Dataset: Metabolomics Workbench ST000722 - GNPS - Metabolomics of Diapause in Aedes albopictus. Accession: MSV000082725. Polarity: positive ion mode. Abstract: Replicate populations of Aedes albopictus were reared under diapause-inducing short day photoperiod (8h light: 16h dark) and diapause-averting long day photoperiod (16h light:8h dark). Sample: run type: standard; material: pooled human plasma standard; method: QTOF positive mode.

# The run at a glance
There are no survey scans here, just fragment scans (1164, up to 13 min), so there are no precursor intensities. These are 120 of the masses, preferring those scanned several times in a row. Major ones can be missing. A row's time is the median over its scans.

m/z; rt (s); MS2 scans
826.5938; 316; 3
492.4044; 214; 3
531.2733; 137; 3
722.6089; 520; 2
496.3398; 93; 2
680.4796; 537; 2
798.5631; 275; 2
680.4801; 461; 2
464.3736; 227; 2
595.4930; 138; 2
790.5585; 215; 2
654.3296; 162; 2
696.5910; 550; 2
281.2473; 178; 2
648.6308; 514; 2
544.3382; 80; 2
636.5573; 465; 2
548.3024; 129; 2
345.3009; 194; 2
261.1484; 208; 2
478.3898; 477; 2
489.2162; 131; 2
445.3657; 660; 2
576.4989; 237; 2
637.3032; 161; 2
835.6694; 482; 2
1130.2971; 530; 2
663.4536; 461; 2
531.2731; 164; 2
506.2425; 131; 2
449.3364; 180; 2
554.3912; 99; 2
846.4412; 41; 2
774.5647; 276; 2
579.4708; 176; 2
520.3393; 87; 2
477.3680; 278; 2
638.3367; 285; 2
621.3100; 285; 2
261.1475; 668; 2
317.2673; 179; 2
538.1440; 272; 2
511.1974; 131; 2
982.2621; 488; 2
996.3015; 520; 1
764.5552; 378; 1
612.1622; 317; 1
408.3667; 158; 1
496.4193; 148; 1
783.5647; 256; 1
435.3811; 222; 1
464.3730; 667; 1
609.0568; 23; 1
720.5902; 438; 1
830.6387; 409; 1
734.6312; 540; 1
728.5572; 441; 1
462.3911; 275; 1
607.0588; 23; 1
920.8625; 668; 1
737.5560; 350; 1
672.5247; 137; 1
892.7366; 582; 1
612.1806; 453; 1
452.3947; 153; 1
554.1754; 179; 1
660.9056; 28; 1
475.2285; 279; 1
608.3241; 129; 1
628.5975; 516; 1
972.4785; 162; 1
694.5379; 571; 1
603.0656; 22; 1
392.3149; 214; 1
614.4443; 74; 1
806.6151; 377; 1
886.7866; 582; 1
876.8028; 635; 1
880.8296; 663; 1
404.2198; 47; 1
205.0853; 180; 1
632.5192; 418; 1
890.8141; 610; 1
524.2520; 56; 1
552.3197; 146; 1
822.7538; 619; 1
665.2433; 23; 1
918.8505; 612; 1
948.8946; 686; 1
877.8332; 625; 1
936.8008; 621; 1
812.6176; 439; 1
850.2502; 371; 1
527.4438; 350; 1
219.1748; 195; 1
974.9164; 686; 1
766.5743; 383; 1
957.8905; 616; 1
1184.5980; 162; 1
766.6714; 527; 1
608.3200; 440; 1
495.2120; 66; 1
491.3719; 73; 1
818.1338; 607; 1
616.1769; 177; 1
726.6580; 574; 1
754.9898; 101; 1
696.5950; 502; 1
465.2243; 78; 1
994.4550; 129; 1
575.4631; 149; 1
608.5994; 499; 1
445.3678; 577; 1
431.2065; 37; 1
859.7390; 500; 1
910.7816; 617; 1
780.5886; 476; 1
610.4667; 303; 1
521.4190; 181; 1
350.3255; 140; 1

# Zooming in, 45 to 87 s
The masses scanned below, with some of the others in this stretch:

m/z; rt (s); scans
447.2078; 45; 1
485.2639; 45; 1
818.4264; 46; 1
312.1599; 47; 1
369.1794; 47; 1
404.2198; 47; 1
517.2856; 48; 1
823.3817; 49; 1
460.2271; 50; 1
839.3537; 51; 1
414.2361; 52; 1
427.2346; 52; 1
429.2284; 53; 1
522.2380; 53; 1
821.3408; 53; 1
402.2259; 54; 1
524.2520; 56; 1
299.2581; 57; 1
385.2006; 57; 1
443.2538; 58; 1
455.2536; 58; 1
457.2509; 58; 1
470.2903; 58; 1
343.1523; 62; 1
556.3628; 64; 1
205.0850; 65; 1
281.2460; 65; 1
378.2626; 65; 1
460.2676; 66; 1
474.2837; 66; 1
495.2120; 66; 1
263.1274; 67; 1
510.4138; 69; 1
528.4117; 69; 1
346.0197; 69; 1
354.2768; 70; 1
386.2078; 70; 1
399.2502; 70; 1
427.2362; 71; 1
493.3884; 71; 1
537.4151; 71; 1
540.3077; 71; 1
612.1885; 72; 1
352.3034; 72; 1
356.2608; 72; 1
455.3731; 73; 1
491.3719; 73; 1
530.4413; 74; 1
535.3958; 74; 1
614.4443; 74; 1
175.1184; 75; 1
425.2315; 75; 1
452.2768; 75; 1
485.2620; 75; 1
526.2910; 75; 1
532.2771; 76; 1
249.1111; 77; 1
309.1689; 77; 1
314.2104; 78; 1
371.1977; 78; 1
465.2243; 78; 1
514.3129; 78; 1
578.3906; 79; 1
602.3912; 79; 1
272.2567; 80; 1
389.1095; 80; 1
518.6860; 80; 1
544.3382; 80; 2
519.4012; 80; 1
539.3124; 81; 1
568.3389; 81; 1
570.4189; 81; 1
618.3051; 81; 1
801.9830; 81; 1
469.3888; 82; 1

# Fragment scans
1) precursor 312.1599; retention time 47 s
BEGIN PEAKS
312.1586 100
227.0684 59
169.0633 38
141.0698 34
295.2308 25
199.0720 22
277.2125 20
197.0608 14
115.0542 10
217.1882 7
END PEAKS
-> Best ion formula, uncertain: C19H22NO3+. This scan alone may not settle the call.

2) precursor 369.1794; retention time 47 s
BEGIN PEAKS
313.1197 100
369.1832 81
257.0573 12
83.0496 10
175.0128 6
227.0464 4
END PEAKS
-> By mass alone: 83.0496 C5H7O+. Ranked ion formulas (unconfirmed): C21H25N2O4+, score 0.15. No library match.

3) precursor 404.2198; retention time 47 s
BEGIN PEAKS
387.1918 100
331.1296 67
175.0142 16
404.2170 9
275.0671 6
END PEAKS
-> Likely metal adduct ion.

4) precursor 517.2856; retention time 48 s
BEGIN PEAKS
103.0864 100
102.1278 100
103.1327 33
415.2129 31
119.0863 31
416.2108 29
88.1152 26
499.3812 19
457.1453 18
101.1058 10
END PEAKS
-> By mass alone: 119.0863 C9H11+, 103.0864 C4H11N2O+, 102.1278 C6H16N+. Formula: undetermined. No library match.

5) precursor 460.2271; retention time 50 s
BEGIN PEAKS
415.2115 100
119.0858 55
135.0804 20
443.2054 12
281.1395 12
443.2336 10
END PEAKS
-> By mass alone: 135.0804 C9H11O+, 119.0858 C9H11+. Formula: undetermined. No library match.

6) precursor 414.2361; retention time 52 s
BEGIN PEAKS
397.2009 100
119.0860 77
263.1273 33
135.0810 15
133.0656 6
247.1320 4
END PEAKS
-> By mass alone: 135.0810 C9H11O+, 119.0860 C9H11+. Formula: undetermined. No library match.

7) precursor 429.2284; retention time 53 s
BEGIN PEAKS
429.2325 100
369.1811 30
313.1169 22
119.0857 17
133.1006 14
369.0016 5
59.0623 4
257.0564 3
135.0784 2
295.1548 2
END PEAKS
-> By mass alone: 133.1006 C10H13+, 119.0857 C9H11+. Formula: undetermined. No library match.

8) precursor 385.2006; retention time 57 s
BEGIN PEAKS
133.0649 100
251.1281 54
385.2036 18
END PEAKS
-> The ion is C23H29O5+.
Peaks: 133.0649 = C9H9O+; 251.1281 = C14H19O4+; 385.2036 = C23H29O5+ precursor

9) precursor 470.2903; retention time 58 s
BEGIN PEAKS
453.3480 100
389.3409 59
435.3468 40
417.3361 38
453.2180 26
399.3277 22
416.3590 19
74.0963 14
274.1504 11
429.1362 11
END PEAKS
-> By mass alone: 74.0963 C4H12N+. Formula: undetermined. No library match.

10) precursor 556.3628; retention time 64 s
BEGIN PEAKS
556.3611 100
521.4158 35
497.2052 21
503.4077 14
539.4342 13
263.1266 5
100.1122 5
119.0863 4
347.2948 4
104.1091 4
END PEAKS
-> By mass alone: 119.0863 C9H11+, 100.1122 C6H14N+. Formula: undetermined. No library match.

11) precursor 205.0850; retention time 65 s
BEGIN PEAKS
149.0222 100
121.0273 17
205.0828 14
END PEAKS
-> Best ion formula, uncertain: C12H13O3+. This scan alone may not settle the call.

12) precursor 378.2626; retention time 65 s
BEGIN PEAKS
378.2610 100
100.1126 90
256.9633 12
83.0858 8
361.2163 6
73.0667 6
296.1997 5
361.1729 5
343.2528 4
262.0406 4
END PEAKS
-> By mass alone: 100.1126 C6H14N+, 83.0858 C6H11+. Ranked ion formulas (unconfirmed): C22H36NO4+, score 0.30. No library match.

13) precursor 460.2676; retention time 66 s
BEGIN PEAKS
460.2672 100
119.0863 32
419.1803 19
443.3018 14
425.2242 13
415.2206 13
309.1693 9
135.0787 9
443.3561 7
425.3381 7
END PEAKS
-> Best ion formula, uncertain: C26H38NO6+. This scan alone may not settle the call.

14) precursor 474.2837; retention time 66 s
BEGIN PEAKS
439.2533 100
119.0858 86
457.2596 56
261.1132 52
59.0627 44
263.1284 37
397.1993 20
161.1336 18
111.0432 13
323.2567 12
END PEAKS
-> Best ion formula, uncertain: C27H40NO6+.
Peaks: 111.0432 = C6H7O2+; 119.0858 = C9H11+; 261.1132 = C15H17O4+; 263.1284 = C15H19O4+; 323.2567 = C20H35O3+; 397.1993 = C24H29O5+; 457.2596 = C27H37O6+ (NH3 lost)

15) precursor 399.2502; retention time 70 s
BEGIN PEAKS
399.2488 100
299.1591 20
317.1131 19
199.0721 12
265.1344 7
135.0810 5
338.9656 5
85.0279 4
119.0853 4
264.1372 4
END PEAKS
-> The ion is C18H40O7P+.

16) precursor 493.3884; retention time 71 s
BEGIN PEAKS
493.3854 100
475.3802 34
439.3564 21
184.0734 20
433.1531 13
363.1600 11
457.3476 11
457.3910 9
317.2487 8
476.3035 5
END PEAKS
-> Losses from the precursor: 3 H2O to 439.3564. Formula: undetermined. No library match.

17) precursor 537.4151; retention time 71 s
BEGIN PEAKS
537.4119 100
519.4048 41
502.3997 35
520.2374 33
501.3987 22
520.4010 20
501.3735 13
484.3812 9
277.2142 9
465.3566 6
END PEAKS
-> Best ion formula, uncertain: C32H57O6+.

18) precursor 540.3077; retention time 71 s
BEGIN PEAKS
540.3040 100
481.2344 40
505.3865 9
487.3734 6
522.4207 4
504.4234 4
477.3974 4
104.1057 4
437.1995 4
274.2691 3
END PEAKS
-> Tentatively the lipid LPC 18:3 (C26H48NO7P, [M+Na]+). This spectrum alone may not be enough to confirm it.
Peaks: 481.2344 = C23H39NaO7P+ (C3H9N lost); 540.3040 = C26H48NNaO7P+ precursor

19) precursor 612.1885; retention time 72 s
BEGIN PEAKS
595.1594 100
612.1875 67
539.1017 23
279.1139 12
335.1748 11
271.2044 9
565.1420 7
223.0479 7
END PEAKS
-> Formula: undetermined. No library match.

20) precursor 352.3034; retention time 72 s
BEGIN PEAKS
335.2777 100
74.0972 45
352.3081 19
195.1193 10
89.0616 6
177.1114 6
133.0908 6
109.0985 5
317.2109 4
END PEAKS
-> Losses from the precursor: NH3 to 335.2777. By mass alone: 74.0972 C4H12N+. Ranked ion formulas (unconfirmed): C22H42NS+, score 0.22. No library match.

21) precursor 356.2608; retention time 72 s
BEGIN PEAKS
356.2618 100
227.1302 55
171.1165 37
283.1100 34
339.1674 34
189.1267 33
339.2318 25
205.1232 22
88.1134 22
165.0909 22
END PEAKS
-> Formula: undetermined. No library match.

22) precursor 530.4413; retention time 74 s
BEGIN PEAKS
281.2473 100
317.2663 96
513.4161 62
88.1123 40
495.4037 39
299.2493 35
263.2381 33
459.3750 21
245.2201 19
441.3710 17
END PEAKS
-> The ion is C30H60NO6+.
Peaks: 263.2381 = C18H31O+; 281.2473 = C18H33O2+; 441.3710 = C30H49O2+; 495.4037 = C30H55O5+ (H2O + NH3 lost); 513.4161 = C30H57O6+ (NH3 lost)

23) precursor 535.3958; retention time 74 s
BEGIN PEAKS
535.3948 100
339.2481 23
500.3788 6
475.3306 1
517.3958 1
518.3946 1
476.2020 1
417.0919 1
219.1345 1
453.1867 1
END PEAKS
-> The ion is C30H56NaO6+. Another ion of the same compound would help confirm this.

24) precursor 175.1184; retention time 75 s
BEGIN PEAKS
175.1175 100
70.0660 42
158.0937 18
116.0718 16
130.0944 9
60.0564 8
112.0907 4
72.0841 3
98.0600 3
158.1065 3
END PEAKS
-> [M+H]+ of C6H14N4O2, probably Arginine, NC(N)=NCCCC(N)C(=O)O. This scan alone may not settle the call.
Peaks: 70.0660 = C4H8N+; 98.0600 = C5H8NO+ (CH7N3O lost); 175.1175 = C6H15N4O2+ precursor
Possible structures for C6H14N4O2 [M+H]+ (probability): 0.75 Arginine, NC(N)=NCCCC(N)C(=O)O; 0.25 other

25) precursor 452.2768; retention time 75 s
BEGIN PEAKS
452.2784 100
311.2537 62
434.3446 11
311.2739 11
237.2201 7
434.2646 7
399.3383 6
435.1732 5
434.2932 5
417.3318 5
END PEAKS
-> The ion is C21H43NO7P+.

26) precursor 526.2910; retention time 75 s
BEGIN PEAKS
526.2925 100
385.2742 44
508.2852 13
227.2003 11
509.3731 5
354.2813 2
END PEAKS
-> lysophosphatidylethanolamine; LPE 22:6; C27H44NO7P; [M+H]+.
Peaks: 227.2003 = C14H27O2+; 385.2742 = C25H37O3+; 526.2925 = C27H45NO7P+ precursor

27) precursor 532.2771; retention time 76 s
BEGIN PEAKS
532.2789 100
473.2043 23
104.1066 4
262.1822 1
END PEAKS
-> Losses from the precursor: C3H9N to 473.2043. By mass alone: 104.1066 C5H14NO+. Commonly read as 104.1066 (choline), though other structures fit. Formula: undetermined. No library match.

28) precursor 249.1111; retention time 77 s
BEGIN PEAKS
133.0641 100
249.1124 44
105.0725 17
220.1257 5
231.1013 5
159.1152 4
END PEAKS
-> Ranked ion formulas (unconfirmed): C14H17O4+, score 0.76. Top candidate: [M+H]+ of C14H16O4. Assuming C14H17O4+: peaks explained: 231.1013 C14H15O3+, 133.0641 C9H9O+. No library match.

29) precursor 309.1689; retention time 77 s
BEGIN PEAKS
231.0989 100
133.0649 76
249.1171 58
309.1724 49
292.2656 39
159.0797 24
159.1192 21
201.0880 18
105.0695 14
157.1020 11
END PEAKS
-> Best ion formula, uncertain: C17H25O5+. This scan alone may not settle the call.

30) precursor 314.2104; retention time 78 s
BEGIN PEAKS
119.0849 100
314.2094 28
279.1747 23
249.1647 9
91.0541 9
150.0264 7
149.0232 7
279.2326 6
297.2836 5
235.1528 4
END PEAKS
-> C20H28NO2+; most likely C20H24O2 as [M+NH4]+. No structure assigned.
Peaks: 91.0541 = C7H7+; 119.0849 = C9H11+; 249.1647 = C19H21+; 279.1747 = C20H23O+ (H2O + NH3 lost); 314.2094 = C20H28NO2+ precursor

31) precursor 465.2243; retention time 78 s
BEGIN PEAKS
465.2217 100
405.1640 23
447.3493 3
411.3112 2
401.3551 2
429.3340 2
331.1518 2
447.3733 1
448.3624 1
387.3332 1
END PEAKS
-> Best ion formula, uncertain: C26H34NaO6+. Another ion of the same compound would help confirm this.

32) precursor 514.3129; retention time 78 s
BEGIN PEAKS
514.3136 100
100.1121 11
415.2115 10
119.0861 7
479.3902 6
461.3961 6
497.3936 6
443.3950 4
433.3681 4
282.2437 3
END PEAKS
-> By mass alone: 119.0861 C9H11+, 100.1121 C6H14N+. Formula: undetermined. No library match.

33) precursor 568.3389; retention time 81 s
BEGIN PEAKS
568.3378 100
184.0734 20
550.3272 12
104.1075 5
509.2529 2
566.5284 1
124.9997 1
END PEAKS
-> lysophosphatidylcholine; LPC 22:6; C30H50NO7P; [M+H]+. The chain is known only by its carbons and double bonds.
Peaks: 104.1075 = C5H14NO+; 124.9997 = C2H6O4P+; 184.0734 = C5H15NO4P+; 550.3272 = C30H49NO6P+ (H2O lost); 568.3378 = C30H51NO7P+ precursor

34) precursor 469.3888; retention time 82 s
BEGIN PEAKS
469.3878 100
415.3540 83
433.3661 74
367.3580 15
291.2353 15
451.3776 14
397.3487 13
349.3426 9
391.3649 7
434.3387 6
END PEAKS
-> Losses from the precursor: H2O to 451.3776. Formula: undetermined. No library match.

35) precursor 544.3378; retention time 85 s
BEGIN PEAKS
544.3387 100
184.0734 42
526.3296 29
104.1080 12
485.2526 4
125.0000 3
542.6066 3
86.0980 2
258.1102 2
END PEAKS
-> lysophosphatidylcholine; LPC 20:4; C28H50NO7P; [M+H]+.
Peaks: 125.0000 = C2H6O4P+; 184.0734 = C5H15NO4P+; 258.1102 = C8H21NO6P+; 526.3296 = C28H49NO6P+ (H2O lost); 544.3387 = C28H51NO7P+ precursor

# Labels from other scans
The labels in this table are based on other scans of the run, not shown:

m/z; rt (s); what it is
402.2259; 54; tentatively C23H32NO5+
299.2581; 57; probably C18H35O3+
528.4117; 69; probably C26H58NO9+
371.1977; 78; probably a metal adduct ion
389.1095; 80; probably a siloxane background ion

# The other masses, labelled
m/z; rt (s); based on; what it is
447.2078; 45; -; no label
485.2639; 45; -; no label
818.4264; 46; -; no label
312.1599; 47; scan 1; tentatively C19H22NO3+
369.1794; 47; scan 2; no label
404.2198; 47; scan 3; probably a metal adduct ion
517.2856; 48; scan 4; no label
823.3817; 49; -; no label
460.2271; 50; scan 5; no label
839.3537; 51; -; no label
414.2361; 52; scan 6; no label
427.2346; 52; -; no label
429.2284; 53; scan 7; no label
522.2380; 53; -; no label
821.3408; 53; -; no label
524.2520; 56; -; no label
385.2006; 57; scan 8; C23H29O5+
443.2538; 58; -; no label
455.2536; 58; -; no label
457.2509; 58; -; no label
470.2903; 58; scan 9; no label
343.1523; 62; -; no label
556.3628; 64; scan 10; no label
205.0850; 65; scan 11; tentatively C12H13O3+
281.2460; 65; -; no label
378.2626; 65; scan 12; no label
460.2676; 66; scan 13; tentatively C26H38NO6+
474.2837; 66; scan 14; tentatively C27H40NO6+
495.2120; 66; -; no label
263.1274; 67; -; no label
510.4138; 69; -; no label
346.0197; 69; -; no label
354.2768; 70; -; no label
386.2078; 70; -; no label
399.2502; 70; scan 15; probably C18H40O7P+
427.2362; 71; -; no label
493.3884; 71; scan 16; no label
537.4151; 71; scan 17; tentatively C32H57O6+
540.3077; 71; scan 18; tentatively LPC 18:3, C26H48NO7P [M+Na]+
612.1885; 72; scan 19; no label
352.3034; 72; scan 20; no label
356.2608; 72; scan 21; no label
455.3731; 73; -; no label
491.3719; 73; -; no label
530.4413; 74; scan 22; C30H60NO6+
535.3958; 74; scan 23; probably C30H56NaO6+
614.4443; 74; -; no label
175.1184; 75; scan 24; likely Arginine, C6H14N4O2 [M+H]+
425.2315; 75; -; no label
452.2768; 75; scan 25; probably C21H43NO7P+
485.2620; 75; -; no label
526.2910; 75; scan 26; LPE 22:6, C27H44NO7P [M+H]+
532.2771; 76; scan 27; no label
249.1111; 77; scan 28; no label
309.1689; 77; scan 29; tentatively C17H25O5+
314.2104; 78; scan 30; probably C20H24O2 [M+NH4]+
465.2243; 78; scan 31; tentatively C26H34NaO6+
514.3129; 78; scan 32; no label
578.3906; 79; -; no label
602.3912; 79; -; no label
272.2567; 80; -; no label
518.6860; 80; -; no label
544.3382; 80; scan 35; LPC 20:4, C28H50NO7P [M+H]+
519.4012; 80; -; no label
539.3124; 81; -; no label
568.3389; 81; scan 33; LPC 22:6, C30H50NO7P [M+H]+
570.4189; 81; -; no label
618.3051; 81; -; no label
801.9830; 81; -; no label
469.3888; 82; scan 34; no label